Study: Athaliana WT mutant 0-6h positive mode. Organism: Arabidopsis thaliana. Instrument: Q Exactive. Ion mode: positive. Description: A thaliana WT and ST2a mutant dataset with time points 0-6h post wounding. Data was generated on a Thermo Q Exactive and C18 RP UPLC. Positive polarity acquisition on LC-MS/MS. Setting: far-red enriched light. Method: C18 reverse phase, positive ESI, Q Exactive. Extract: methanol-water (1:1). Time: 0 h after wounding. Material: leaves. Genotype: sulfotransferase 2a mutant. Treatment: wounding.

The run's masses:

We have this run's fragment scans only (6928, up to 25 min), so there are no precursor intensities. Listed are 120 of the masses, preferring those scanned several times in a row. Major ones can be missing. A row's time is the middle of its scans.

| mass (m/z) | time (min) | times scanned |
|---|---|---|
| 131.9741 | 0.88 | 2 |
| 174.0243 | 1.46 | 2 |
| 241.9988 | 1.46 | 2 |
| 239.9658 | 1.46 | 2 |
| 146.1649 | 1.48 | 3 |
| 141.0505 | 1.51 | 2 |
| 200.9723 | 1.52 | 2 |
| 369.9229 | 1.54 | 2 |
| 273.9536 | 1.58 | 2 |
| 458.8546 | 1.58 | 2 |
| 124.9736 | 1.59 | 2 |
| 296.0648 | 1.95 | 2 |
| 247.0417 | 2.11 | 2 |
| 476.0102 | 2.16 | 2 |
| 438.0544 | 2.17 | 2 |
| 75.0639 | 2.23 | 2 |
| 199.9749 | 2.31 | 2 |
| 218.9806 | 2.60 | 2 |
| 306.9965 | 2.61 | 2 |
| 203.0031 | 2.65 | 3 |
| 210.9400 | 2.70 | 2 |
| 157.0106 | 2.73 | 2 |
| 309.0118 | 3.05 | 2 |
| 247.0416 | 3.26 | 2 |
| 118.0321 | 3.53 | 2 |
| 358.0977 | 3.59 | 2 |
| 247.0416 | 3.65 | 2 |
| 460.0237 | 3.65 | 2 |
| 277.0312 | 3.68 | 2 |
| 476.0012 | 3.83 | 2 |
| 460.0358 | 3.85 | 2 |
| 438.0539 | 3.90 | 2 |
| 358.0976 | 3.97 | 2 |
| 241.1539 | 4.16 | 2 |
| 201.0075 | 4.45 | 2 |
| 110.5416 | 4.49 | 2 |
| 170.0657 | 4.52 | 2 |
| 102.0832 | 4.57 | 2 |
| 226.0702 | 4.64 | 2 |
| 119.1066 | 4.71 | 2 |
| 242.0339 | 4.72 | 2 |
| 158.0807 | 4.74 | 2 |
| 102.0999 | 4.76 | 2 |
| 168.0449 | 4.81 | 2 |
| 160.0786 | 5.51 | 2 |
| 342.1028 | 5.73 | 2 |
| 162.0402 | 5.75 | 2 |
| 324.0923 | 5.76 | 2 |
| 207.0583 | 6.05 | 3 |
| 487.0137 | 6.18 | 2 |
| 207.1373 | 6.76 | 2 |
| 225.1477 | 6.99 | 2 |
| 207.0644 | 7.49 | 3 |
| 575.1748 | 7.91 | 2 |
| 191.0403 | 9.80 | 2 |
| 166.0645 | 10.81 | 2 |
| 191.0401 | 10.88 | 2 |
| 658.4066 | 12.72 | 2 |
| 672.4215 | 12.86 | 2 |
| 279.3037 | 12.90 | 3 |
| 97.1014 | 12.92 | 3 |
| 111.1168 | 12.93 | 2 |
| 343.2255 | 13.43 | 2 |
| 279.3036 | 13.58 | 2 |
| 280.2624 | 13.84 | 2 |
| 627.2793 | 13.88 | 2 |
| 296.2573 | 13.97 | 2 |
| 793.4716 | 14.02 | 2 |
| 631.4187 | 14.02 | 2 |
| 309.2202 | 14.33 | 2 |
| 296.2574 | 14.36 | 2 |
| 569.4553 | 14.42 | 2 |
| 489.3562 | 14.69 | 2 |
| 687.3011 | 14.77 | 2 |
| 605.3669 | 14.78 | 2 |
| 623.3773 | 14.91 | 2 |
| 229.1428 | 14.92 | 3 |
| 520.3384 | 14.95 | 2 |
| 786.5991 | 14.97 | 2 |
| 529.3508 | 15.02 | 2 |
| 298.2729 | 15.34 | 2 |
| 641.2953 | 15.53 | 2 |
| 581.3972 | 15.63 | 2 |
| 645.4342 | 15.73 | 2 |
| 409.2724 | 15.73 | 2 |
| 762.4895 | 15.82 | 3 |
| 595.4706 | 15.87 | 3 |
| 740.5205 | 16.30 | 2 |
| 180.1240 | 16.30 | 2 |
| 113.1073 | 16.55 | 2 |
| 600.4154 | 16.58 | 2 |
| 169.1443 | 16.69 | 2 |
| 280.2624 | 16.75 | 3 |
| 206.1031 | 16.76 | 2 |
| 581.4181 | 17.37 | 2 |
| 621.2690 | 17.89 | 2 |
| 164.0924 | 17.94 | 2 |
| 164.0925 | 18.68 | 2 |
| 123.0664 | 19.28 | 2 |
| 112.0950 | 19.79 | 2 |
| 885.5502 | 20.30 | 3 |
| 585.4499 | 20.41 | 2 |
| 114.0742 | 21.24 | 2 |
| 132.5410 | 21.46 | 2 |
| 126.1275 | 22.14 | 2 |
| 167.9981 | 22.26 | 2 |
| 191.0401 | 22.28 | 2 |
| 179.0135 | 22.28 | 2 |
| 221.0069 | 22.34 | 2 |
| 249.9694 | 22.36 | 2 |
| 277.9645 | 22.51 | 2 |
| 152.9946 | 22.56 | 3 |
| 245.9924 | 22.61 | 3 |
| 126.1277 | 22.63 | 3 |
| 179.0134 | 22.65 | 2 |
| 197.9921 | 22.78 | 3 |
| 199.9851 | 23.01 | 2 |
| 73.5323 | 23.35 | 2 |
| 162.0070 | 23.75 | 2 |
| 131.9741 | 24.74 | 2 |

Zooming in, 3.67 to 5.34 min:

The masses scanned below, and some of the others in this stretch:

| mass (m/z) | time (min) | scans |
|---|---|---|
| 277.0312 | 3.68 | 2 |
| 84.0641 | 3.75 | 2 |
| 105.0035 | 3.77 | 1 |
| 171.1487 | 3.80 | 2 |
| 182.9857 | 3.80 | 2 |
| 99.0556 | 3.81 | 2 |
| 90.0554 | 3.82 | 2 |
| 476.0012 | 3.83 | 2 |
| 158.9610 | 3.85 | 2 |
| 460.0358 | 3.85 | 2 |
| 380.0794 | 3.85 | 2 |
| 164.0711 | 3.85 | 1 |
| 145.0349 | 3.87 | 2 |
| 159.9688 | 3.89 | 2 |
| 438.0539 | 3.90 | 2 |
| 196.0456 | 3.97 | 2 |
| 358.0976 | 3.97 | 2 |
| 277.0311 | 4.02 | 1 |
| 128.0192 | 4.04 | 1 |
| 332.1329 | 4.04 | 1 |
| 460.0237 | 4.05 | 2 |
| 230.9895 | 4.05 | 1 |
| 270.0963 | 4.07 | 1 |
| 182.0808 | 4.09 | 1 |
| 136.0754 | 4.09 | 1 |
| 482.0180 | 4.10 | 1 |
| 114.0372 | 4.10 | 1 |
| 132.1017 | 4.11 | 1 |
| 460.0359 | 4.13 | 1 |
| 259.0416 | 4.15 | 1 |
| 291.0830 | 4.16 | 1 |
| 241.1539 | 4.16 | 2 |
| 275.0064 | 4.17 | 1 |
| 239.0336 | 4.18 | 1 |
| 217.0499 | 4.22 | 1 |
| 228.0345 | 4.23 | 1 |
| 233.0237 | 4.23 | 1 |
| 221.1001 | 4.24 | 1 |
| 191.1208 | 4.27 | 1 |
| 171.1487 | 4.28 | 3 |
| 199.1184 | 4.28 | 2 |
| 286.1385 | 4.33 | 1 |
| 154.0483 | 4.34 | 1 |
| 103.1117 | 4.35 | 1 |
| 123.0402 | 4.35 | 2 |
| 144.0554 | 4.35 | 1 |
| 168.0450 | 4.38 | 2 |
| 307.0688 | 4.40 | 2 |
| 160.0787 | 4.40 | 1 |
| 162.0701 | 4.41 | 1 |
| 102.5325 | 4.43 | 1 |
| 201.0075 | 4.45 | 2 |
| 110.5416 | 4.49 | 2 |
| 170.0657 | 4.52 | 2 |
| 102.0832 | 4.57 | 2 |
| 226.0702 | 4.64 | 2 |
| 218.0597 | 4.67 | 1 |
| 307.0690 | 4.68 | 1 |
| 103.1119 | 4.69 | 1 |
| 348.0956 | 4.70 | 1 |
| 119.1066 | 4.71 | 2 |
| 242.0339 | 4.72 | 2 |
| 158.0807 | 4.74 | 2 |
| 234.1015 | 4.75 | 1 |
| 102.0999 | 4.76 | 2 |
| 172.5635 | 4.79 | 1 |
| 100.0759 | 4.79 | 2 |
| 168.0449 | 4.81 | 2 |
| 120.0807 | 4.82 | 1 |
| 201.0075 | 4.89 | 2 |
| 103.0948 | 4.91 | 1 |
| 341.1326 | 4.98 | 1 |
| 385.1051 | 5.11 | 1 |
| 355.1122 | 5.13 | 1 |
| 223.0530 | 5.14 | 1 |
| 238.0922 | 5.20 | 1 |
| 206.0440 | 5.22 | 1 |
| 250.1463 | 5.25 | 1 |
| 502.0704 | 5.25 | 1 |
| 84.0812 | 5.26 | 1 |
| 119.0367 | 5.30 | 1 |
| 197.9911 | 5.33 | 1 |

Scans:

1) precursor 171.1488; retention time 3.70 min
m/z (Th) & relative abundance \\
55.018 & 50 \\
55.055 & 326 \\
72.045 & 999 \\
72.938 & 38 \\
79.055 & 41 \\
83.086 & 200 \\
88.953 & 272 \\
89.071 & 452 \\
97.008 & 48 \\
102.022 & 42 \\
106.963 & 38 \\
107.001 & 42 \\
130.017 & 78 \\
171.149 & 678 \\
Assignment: Likely formula C9H18N2O ([M+H]+, ion C9H19N2O+). Estimated probability 0.86.
Assigned peaks:
  55.018 C3H3O+
  55.055 C4H7+
  72.045 C3H6NO+
  79.055 C6H7+
  83.086 C6H11+
  89.071 C3H9N2O+
  171.149 C9H19N2O+ precursor
Structure candidates for C9H18N2O [M+H]+, most likely first:
  3-Cyclohexyl-1,1-dimethylurea, CN(C)C(=O)NC1CCCCC1: 0.37
  other: 0.63

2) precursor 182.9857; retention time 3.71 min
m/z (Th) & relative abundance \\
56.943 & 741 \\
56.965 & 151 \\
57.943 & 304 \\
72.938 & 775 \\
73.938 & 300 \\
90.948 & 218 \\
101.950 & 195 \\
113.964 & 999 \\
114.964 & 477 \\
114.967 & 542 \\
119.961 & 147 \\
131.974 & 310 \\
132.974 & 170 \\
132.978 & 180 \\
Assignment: Reads as inorganic or metal-containing ion. Estimated probability 0.80.

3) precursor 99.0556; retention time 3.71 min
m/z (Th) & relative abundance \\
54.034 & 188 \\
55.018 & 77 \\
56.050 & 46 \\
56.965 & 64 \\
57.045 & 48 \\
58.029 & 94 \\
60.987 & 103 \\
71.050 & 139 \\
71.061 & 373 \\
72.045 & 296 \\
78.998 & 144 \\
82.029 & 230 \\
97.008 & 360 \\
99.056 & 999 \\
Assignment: Likely formula C4H6N2O ([M+H]+, ion C4H7N2O+). Estimated probability 0.89.
Assigned peaks:
  54.034 C3H4N+
  55.018 C3H3O+
  56.050 C3H6N+
  57.045 C2H5N2+
  58.029 C2H4NO+
  71.061 C3H7N2+
  72.045 C3H6NO+
  82.029 C4H4NO+
  99.056 C4H7N2O+ precursor
Structure candidates for C4H6N2O [M+H]+, most likely first:
  4H-1,4-oxazin-3-amine, NC1=COC=CN1: 0.06
  3-Amino-5-methylisoxazole, Cc1cc(N)no1: 0.06
  other: 0.88

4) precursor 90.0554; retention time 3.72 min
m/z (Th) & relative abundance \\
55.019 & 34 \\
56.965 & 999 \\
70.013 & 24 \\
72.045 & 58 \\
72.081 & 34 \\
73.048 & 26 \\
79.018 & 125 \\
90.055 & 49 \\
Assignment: Tentative composition C3H8NO2+. Much of the strong signal is not assigned to this ion.

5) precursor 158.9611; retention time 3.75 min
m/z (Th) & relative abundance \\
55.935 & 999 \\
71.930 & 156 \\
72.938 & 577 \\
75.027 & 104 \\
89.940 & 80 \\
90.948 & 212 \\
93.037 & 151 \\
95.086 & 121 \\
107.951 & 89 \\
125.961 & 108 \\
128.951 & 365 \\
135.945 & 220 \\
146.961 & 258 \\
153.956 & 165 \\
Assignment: Reads as inorganic or metal-containing ion. Estimated probability 0.80.

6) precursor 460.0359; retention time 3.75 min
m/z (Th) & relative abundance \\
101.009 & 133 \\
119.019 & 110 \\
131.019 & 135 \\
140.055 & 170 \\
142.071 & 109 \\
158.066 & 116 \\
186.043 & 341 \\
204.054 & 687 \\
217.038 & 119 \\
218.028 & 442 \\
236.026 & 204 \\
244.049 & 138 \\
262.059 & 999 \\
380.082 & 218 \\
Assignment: [M+Na]+ of C12H23NO10S3; probably Glucoraphanin, C[S+]([O-])CCCCC(=NOS(=O)(=O)O)SC1OC(CO)C(O)C(O)C1O or a near isomer. Estimated probability 0.75.
Assigned peaks:
  140.055 C3H10NO5+
  186.043 C4H12NO5S+
  217.038 C5H13O7S+
  244.049 C6H14NO7S+
  262.059 C6H16NO8S+
  380.082 C12H23NNaO7S2+
Structure candidates for C12H23NO10S3 [M+Na]+, most likely first:
  Glucoraphanin, C[S+]([O-])CCCCC(=NOS(=O)(=O)O)SC1OC(CO)C(O)C(O)C1O: 0.39
  other: 0.61

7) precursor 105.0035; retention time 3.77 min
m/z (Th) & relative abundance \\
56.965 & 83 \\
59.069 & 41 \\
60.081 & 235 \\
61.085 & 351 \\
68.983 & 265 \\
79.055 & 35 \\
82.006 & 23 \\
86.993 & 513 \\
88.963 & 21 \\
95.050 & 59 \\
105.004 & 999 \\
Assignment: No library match. Formula: undetermined. Losses from the precursor: H2O to 86.993, 2 H2O to 68.983.

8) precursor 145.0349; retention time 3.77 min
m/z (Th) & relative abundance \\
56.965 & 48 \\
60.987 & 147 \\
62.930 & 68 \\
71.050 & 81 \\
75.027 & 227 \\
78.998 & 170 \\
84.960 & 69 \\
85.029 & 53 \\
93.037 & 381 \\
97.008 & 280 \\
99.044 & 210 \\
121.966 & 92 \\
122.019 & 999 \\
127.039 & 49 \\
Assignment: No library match. Formula: undetermined.

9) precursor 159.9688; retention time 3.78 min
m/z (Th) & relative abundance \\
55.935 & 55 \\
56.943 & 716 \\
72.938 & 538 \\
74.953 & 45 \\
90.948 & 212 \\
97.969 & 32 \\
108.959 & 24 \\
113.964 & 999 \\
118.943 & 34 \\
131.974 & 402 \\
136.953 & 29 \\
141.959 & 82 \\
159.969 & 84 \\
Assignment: Reads as inorganic or metal-containing ion. Estimated probability 0.80.

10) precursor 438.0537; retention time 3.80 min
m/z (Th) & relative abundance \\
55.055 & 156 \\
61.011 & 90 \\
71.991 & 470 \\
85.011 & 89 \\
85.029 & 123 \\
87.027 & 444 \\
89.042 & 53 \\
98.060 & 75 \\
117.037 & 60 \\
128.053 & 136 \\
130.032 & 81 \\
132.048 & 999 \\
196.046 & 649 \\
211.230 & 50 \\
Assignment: Appears at about the same time as scan 6, and the two masses fit one molecule, C12H23NO10S3, as [M+Na]+ there and [M+H]+ here. Neutral formula C12H23NO10S3 ([M+H]+); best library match Glucoraphanin, SMILES CS(=O)CCCCC(=NOS(=O)(=O)O)SC1OC(CO)C(O)C(O)C1O.
Assigned peaks:
  55.055 C4H7+
  61.011 C2H5S+
  71.991 C2H2NS+
  85.011 C4H5S+
  85.029 C4H5O2+
  87.027 C4H7S+
  89.042 C4H9S+
  98.060 C5H8NO+
  117.037 C5H9OS+
  128.053 C6H10NS+
  130.032 C5H8NOS+
  132.048 C5H10NOS+

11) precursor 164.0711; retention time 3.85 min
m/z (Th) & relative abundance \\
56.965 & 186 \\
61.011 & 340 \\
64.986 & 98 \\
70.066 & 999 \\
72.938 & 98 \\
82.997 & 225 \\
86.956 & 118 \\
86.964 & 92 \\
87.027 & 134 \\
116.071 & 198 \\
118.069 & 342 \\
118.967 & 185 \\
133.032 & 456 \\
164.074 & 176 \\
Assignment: Ion formula C6H14NO2S+; adduct and structure open. Estimated probability 0.92.
Assigned peaks:
  61.011 C2H5S+
  70.066 C4H8N+
  87.027 C4H7S+
  116.071 C5H10NO2+
  118.069 C5H12NS+
  133.032 C5H9O2S+
  164.074 C6H14NO2S+ precursor

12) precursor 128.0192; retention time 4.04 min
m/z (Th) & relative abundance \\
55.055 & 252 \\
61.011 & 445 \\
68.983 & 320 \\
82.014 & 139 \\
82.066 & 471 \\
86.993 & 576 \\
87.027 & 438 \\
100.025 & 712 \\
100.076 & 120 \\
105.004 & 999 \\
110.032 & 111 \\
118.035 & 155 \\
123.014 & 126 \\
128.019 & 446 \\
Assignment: Probably not a sample metabolite as such: magnesium adduct ion, MgC3H6NO3+. This scan alone may not settle the call. Estimated probability 0.85.

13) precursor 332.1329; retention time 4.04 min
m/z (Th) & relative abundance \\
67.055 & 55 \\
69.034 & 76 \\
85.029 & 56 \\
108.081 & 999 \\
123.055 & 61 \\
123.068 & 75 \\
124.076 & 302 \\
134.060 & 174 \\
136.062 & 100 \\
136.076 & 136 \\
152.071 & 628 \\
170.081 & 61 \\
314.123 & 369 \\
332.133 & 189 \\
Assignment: Ion formula C14H22NO8+; adduct and structure open. Estimated probability 1.00.
Assigned peaks:
  67.055 C5H7+
  69.034 C4H5O+
  85.029 C4H5O2+
  108.081 C7H10N+
  124.076 C7H10NO+
  134.060 C8H8NO+
  136.062 C4H10NO4+
  136.076 C8H10NO+
  152.071 C8H10NO2+
  170.081 C8H12NO3+
  314.123 C14H20NO7+
  332.133 C14H22NO8+ precursor

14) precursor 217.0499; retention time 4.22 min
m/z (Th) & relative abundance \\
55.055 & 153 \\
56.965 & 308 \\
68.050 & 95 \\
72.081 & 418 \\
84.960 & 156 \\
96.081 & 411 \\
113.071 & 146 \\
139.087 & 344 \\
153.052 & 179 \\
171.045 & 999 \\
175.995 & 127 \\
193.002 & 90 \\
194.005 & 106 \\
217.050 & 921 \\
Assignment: Ion formula C7H14NaO4S+; adduct and structure open. Another ion of the same compound would help confirm this.

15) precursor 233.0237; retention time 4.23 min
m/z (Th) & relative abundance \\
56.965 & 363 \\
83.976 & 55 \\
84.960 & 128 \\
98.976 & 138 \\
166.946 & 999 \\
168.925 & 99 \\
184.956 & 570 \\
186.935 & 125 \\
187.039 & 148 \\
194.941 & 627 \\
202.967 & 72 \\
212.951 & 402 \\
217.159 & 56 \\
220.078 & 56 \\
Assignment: Ion formula C7H14KO4S+; adduct and structure open. Another ion of the same compound would help confirm this. Much of the strong signal is not assigned to this ion.

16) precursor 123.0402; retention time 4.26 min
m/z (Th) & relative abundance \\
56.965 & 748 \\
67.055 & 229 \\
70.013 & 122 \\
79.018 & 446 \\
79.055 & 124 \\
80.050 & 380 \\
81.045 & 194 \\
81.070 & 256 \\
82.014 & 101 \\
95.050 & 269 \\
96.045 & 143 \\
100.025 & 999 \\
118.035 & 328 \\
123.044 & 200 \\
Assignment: Probably not a sample metabolite as such: magnesium adduct ion, MgC4H7N2O+. This scan alone may not settle the call. Estimated probability 0.90.

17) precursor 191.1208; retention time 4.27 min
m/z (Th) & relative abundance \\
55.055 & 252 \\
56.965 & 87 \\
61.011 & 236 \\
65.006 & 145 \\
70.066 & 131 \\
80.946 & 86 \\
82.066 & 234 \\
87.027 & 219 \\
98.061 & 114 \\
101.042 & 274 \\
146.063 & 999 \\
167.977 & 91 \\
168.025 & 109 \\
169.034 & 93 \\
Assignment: Tentative composition C8H19N2OS+. Estimated probability 0.60.
Assigned peaks:
  55.055 C4H7+
  61.011 C2H5S+
  65.006 CH5OS+
  70.066 C4H8N+
  82.066 C5H8N+
  87.027 C4H7S+
  98.061 C5H8NO+
  101.042 C5H9S+
  146.063 C6H12NOS+
Structure candidates for C8H18N2OS [M+H]+, most likely first:
  prothiocarb, CCSC(=O)NCCCN(C)C: 0.14
  other: 0.86

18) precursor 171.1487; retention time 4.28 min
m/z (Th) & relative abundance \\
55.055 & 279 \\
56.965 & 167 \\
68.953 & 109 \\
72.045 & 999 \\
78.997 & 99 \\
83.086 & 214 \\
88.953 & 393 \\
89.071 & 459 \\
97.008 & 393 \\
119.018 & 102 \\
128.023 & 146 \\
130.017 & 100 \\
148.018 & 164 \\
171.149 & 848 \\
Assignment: [M+H]+ of C9H18N2O; a weak lead is 3-Cyclohexyl-1,1-dimethylurea, CN(C)C(=O)NC1CCCCC1 or something close to it. Estimated probability 0.50.
Assigned peaks:
  55.055 C4H7+
  72.045 C3H6NO+
  83.086 C6H11+
  89.071 C3H9N2O+
  171.149 C9H19N2O+ precursor
Structure candidates for C9H18N2O [M+H]+, most likely first:
  3-Cyclohexyl-1,1-dimethylurea, CN(C)C(=O)NC1CCCCC1: 0.24
  other: 0.76

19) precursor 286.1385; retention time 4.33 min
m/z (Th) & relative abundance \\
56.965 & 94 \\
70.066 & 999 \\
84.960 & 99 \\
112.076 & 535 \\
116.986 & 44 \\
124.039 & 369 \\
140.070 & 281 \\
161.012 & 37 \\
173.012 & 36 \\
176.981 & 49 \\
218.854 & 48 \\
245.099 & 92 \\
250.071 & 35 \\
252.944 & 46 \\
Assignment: Likely formula C12H19N3O5 ([M+H]+, ion C12H20N3O5+). This scan alone may not settle the call. Estimated probability 0.89.
Assigned peaks:
  70.066 C4H8N+
  112.076 C6H10NO+
  124.039 C6H6NO2+
  140.070 C7H10NO2+
Structure candidates for C12H19N3O5 [M+H]+, most likely first:
  CC(=O)N1CCCC1C(=O)NC(CCC(N)=O)C(=O)O (in silico): 0.12
  other: 0.88

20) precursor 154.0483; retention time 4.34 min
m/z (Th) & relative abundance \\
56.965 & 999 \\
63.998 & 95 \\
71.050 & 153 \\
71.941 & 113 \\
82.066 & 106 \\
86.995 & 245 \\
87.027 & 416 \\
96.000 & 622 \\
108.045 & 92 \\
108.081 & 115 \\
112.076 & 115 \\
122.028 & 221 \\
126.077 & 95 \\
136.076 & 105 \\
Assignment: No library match. Formula: undetermined. Small ions: 108.045 C6H6NO+, 82.066 C5H8N+, 71.050 C4H7O+.

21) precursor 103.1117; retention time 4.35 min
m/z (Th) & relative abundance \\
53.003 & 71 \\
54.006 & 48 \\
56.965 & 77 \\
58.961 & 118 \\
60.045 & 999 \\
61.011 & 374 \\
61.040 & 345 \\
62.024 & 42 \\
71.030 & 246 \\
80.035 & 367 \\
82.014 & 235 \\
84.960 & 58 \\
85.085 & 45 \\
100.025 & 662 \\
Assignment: Tentative composition C6H15O+. The call may need more than this one scan. Much of the strong signal is not assigned to this ion.

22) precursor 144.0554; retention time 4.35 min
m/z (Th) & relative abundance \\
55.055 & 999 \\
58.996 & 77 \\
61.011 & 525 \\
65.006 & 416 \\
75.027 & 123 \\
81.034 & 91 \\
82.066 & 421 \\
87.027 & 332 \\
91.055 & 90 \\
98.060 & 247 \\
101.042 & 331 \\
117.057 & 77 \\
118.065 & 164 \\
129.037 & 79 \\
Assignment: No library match. Formula: undetermined. Small ions: 91.055 C7H7+, 81.034 C5H5O+.

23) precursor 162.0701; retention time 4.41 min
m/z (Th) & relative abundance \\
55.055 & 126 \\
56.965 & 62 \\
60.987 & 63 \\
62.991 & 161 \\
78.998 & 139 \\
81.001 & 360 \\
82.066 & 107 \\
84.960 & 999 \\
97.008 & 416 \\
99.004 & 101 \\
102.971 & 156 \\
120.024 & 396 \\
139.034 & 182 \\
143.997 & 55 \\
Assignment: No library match. Formula: undetermined. Losses from the precursor: C3H6 to 120.024. Small ions: 82.066 C5H8N+, 55.055 C4H7+.

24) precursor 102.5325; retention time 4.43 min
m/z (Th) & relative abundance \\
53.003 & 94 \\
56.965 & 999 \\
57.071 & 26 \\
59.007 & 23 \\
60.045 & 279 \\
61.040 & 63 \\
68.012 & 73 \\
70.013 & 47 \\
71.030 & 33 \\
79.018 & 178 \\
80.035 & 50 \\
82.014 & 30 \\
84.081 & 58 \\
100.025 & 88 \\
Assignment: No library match. Formula: undetermined.

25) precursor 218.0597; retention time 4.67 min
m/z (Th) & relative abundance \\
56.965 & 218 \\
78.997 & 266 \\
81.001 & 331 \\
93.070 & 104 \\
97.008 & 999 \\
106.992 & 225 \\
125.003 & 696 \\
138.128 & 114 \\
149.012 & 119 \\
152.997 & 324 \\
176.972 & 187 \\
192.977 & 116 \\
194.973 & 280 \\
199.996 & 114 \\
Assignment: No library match. Formula: undetermined. Small ions: 93.070 C7H9+.

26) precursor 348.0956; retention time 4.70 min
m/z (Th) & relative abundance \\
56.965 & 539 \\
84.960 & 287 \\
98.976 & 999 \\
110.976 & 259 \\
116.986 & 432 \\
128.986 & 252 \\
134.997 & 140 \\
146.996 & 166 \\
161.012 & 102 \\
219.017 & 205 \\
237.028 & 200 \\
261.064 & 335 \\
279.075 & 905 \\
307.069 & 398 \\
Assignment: Probably not a sample metabolite as such: calcium adduct ion, CaC12H22NO8+. Estimated probability 0.63.

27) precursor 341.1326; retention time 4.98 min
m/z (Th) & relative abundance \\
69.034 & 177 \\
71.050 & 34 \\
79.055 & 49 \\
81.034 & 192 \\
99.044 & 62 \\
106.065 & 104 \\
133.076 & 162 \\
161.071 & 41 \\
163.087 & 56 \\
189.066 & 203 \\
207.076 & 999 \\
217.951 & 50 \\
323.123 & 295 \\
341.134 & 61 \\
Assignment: Likely formula C15H20N2O7 ([M+H]+, ion C15H21N2O7+). Estimated probability 0.94.
Assigned peaks:
  69.034 C4H5O+
  79.055 C6H7+
  81.034 C5H5O+
  99.044 C5H7O2+
  106.065 C7H8N+
  133.076 C8H9N2+
  161.071 C9H9N2O+
  163.087 C9H11N2O+
  189.066 C10H9N2O2+
  207.076 C10H11N2O3+
  341.134 C15H21N2O7+ precursor

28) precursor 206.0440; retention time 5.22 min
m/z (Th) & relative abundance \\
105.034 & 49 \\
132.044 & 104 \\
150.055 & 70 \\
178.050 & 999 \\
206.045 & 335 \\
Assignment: [M+H]+, C10H7NO4, O=C(O)c1cc(=O)c2cccc(O)c2[nH]1, xanthurenic acid [level 2].
Assigned peaks:
  105.034 C7H5O+
  132.044 C8H6NO+
  178.050 C9H8NO3+
  206.045 C10H8NO4+ precursor

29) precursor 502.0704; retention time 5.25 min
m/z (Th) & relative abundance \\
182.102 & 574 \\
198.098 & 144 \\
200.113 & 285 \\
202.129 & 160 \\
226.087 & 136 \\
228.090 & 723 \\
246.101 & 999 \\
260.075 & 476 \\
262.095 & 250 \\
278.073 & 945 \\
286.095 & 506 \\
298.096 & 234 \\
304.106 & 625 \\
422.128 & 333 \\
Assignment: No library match. Formula: undetermined.

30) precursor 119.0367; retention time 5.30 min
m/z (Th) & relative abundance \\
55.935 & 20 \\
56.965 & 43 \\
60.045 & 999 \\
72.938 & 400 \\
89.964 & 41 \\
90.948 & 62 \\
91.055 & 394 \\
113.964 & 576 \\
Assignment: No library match. Formula: undetermined.

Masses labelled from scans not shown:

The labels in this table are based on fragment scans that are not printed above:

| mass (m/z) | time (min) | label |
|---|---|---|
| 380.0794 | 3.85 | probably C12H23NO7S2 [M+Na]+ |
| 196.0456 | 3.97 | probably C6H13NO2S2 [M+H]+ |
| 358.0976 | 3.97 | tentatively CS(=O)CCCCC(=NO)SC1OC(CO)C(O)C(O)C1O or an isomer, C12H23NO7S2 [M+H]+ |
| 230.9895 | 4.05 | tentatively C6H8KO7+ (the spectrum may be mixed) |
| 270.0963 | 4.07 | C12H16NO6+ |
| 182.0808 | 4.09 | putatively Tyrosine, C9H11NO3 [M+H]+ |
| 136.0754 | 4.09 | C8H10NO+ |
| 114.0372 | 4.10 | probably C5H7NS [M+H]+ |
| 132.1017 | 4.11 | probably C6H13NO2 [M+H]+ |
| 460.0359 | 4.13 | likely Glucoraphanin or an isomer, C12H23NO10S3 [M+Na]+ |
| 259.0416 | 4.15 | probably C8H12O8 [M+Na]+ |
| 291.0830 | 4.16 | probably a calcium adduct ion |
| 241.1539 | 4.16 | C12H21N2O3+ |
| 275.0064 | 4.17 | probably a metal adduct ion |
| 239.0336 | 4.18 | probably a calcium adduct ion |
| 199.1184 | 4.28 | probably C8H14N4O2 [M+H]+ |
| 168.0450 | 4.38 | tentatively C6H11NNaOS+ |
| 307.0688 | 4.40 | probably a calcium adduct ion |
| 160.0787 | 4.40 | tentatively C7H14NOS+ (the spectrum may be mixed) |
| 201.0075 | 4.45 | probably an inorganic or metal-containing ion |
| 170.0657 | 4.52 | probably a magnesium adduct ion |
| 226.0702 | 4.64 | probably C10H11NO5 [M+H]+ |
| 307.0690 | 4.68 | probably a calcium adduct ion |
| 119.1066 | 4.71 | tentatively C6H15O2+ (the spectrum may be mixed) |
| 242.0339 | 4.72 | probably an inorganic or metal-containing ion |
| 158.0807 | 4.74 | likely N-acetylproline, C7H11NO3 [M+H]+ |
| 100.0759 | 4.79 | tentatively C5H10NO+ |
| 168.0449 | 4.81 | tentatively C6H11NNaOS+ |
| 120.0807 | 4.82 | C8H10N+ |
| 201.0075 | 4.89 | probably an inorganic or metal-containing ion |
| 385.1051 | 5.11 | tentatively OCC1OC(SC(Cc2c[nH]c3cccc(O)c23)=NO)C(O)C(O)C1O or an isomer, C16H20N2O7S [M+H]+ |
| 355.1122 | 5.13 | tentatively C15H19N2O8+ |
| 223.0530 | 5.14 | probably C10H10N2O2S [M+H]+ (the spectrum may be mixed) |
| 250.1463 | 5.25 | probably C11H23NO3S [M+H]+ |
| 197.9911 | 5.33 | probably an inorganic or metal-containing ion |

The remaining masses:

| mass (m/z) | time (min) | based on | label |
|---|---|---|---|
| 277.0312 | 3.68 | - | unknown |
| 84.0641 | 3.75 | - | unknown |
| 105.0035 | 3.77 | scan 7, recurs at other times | unknown (perhaps background, or a peak's tail) |
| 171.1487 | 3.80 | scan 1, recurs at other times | probably C9H18N2O [M+H]+ (perhaps background, or a peak's tail) |
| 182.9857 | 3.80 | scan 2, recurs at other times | probably an inorganic or metal-containing ion (perhaps background, or a peak's tail) |
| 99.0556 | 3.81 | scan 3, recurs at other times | probably C4H6N2O [M+H]+ (perhaps background, or a peak's tail) |
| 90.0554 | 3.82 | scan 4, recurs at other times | tentatively C3H8NO2+ (the spectrum may be mixed) (perhaps background, or a peak's tail) |
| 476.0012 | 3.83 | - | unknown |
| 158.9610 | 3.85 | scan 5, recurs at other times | probably an inorganic or metal-containing ion (perhaps background, or a peak's tail) |
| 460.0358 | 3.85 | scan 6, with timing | probably [M+Na]+ of the molecule that gives 438.0539 (putatively Glucoraphanin) |
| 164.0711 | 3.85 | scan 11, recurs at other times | C6H14NO2S+ (perhaps background, or a peak's tail) |
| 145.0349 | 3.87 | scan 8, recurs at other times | unknown (perhaps background, or a peak's tail) |
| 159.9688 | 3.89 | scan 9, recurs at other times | probably an inorganic or metal-containing ion (perhaps background, or a peak's tail) |
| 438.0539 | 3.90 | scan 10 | putatively Glucoraphanin, C12H23NO10S3 [M+H]+ |
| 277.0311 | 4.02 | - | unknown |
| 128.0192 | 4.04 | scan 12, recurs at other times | probably a magnesium adduct ion (perhaps background, or a peak's tail) |
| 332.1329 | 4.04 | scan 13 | C14H22NO8+ |
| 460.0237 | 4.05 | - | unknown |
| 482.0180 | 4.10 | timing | probably [M+2Na-H]+ of the molecule that gives 460.0359 (likely Glucoraphanin or an isomer) |
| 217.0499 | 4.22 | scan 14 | probably C7H14NaO4S+ |
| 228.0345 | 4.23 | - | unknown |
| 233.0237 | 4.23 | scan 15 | probably C7H14KO4S+ (the spectrum may be mixed) |
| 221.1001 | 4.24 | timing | probably [M+Na]+ of the molecule that gives 199.1184 (C8H14N4O2) |
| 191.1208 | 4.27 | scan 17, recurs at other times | tentatively C8H19N2OS+ (perhaps background, or a peak's tail) |
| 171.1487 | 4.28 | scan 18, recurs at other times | tentatively 3-Cyclohexyl-1,1-dimethylurea or an isomer, C9H18N2O [M+H]+ (perhaps background, or a peak's tail) |
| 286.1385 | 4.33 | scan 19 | probably C12H19N3O5 [M+H]+ |
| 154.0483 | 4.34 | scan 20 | unknown |
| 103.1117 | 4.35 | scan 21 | tentatively C6H15O+ (the spectrum may be mixed) |
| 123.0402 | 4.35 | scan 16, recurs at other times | probably a magnesium adduct ion (perhaps background, or a peak's tail) |
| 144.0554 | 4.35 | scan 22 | unknown |
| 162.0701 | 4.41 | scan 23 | unknown |
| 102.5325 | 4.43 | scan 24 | unknown |
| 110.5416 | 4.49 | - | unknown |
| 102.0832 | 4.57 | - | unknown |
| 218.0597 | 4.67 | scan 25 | unknown |
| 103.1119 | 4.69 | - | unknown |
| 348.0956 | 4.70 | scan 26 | probably a calcium adduct ion |
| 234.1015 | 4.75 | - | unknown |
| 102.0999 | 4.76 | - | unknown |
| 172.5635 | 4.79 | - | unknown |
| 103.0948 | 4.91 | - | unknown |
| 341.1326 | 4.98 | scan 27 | probably C15H20N2O7 [M+H]+ |
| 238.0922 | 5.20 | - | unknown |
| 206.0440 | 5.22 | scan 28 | putatively xanthurenic acid, C10H7NO4 [M+H]+ |
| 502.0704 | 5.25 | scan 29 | unknown |
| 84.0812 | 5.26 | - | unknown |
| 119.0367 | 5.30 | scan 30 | unknown |

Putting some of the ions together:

- At 3.90 min, 2 masses probably come from one molecule, putatively Glucoraphanin (C12H23NO10S3): 438.0539 [M+H]+ and 460.0358 [M+Na]+.
- At 4.13 min, 2 masses probably come from one molecule, likely Glucoraphanin or an isomer (C12H23NO10S3): 460.0359 [M+Na]+ and 482.0180 [M+2Na-H]+.
- At 4.28 min, 2 masses probably come from one molecule, C8H14N4O2: 199.1184 [M+H]+ and 221.1001 [M+Na]+.